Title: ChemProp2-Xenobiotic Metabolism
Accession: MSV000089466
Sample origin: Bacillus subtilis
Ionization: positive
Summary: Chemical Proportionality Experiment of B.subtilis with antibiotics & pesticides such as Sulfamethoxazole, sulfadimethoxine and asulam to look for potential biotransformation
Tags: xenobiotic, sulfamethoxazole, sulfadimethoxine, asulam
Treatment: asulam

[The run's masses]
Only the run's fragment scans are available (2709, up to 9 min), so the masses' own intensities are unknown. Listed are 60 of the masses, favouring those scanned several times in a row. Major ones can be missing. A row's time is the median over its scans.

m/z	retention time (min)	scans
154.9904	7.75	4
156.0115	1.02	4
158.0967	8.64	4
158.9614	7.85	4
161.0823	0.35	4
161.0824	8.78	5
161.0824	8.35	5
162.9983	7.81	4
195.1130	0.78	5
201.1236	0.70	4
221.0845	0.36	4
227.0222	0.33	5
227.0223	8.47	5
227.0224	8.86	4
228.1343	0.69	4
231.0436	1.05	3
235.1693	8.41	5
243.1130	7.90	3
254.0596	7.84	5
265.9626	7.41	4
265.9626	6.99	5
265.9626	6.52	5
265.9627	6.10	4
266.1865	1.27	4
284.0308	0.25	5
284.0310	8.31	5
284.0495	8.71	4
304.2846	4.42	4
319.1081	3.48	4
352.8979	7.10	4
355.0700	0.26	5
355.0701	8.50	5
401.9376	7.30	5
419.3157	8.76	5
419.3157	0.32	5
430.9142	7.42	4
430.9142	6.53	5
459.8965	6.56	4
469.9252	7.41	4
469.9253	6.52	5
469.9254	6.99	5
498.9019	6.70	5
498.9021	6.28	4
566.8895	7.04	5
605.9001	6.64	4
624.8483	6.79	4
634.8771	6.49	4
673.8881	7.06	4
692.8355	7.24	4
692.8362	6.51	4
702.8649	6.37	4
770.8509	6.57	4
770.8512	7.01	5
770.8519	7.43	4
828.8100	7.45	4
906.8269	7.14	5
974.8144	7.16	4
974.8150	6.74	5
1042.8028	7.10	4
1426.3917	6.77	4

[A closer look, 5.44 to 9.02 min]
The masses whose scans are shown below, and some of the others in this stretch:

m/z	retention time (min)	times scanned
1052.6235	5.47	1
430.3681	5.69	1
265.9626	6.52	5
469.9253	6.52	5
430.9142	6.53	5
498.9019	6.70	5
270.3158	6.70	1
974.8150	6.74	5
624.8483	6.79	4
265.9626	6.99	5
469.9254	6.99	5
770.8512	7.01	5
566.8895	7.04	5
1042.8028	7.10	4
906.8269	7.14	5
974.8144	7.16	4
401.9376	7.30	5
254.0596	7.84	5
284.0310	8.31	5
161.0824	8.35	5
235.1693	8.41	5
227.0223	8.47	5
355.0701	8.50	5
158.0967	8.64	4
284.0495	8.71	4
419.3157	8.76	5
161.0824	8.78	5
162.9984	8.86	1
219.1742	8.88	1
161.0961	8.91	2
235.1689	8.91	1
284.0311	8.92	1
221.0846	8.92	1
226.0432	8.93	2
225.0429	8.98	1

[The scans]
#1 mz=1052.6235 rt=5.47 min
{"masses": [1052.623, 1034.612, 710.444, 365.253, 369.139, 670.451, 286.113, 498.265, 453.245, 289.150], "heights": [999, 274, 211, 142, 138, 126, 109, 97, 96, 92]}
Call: Mass differences fit H2O to 1034.612.

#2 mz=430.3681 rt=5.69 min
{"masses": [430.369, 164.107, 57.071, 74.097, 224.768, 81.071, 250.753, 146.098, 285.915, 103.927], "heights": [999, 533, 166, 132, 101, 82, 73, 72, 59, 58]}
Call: Best ion formula, uncertain: C28H48NO2+.
Annotated peaks: 430.369 C28H48NO2+ precursor; 164.107 C10H14NO+; 146.098 C10H12N+; 81.071 C6H9+; 74.097 C4H12N+; 57.071 C4H9+

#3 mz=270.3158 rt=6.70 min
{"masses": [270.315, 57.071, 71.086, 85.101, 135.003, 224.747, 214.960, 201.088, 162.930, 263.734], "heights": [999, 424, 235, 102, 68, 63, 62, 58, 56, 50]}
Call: Composition C18H40N+; not identified further. Class: Organonitrogen compounds. A better scan would help confirm this.
Annotated peaks: 270.315 C18H40N+ precursor; 85.101 C6H13+ loss of C12H27N; 71.086 C5H11+ loss of C13H29N; 57.071 C4H9+

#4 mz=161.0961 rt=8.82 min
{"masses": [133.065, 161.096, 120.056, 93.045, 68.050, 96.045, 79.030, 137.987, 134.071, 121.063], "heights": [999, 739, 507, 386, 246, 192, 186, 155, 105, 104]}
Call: Best ion formula, uncertain: C11H13O+.

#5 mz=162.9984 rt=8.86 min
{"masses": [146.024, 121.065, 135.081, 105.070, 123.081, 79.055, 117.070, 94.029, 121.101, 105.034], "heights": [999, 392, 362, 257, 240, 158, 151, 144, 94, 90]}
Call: Likely inorganic or metal-containing ion. A better scan would help confirm this.

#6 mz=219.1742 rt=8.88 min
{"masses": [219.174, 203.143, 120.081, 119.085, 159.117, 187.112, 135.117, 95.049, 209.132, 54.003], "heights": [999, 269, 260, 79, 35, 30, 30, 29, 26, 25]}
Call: Small ions: 159.117 C12H15+, 135.117 C10H15+, 119.085 C9H11+, 95.049 C6H7O+.

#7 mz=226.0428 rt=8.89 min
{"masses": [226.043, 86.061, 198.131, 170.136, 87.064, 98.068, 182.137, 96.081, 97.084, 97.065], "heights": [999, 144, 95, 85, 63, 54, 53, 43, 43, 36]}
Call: No confident match or formula.

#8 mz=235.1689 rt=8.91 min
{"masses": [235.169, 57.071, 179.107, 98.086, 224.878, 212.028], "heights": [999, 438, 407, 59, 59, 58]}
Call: Ion C15H23O2+, likely [M+H]+ of C15H22O2; structure open.
Annotated peaks: 235.169 C15H23O2+ precursor; 179.107 C11H15O2+ loss of C4H8; 57.071 C4H9+ loss of C11H14O2
Structure candidates for C15H22O2 [M+H]+, most likely first: 3,5-Ditert-butyl-4-hydroxybenzaldehyde, CC(C)(C)c1cc(C=O)cc(C(C)(C)C)c1O (36%); other (64%)

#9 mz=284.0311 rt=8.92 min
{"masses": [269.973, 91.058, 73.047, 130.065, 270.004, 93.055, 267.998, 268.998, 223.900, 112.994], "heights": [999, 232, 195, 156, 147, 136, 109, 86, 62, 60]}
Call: Unknown.

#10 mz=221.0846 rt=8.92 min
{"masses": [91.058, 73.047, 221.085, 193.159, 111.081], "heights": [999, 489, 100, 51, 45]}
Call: Likely metal adduct ion. A better scan would help confirm this.

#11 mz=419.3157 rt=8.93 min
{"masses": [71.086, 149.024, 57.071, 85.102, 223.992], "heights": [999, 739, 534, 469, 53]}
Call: Ion C26H43O4+, likely [M+H]+ of C26H42O4; structure open. Class: Benzene and substituted derivatives.
Annotated peaks: 149.024 C8H5O3+; 85.102 C6H13+; 71.086 C5H11+; 57.071 C4H9+

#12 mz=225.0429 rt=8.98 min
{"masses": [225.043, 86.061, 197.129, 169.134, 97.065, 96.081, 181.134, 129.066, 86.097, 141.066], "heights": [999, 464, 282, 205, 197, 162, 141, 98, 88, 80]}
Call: Small ions: 97.065 C6H9O+, 86.061 C4H8NO+.

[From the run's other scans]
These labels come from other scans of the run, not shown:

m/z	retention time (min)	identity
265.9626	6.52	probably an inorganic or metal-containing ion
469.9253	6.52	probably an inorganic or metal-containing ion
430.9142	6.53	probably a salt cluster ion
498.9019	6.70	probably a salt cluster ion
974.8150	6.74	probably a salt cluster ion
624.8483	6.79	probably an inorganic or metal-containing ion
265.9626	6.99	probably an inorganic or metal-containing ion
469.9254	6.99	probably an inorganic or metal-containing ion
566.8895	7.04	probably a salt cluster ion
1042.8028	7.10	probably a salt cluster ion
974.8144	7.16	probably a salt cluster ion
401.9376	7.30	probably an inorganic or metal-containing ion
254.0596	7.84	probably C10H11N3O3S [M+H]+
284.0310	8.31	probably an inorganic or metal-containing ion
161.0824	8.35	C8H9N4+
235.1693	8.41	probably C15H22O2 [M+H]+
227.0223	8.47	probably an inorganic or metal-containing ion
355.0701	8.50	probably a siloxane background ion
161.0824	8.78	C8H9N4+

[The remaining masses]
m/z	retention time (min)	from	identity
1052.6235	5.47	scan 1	unknown
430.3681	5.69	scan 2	tentatively C28H48NO2+
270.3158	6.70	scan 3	probably C18H40N+
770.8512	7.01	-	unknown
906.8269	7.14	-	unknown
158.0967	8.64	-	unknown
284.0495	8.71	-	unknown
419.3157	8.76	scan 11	probably C26H42O4 [M+H]+
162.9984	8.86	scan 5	probably an inorganic or metal-containing ion
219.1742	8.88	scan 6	unknown
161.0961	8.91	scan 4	tentatively C11H13O+
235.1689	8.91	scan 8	probably C15H22O2 [M+H]+
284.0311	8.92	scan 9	unknown
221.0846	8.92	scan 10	probably a metal adduct ion
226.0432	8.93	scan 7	unknown
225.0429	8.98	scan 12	unknown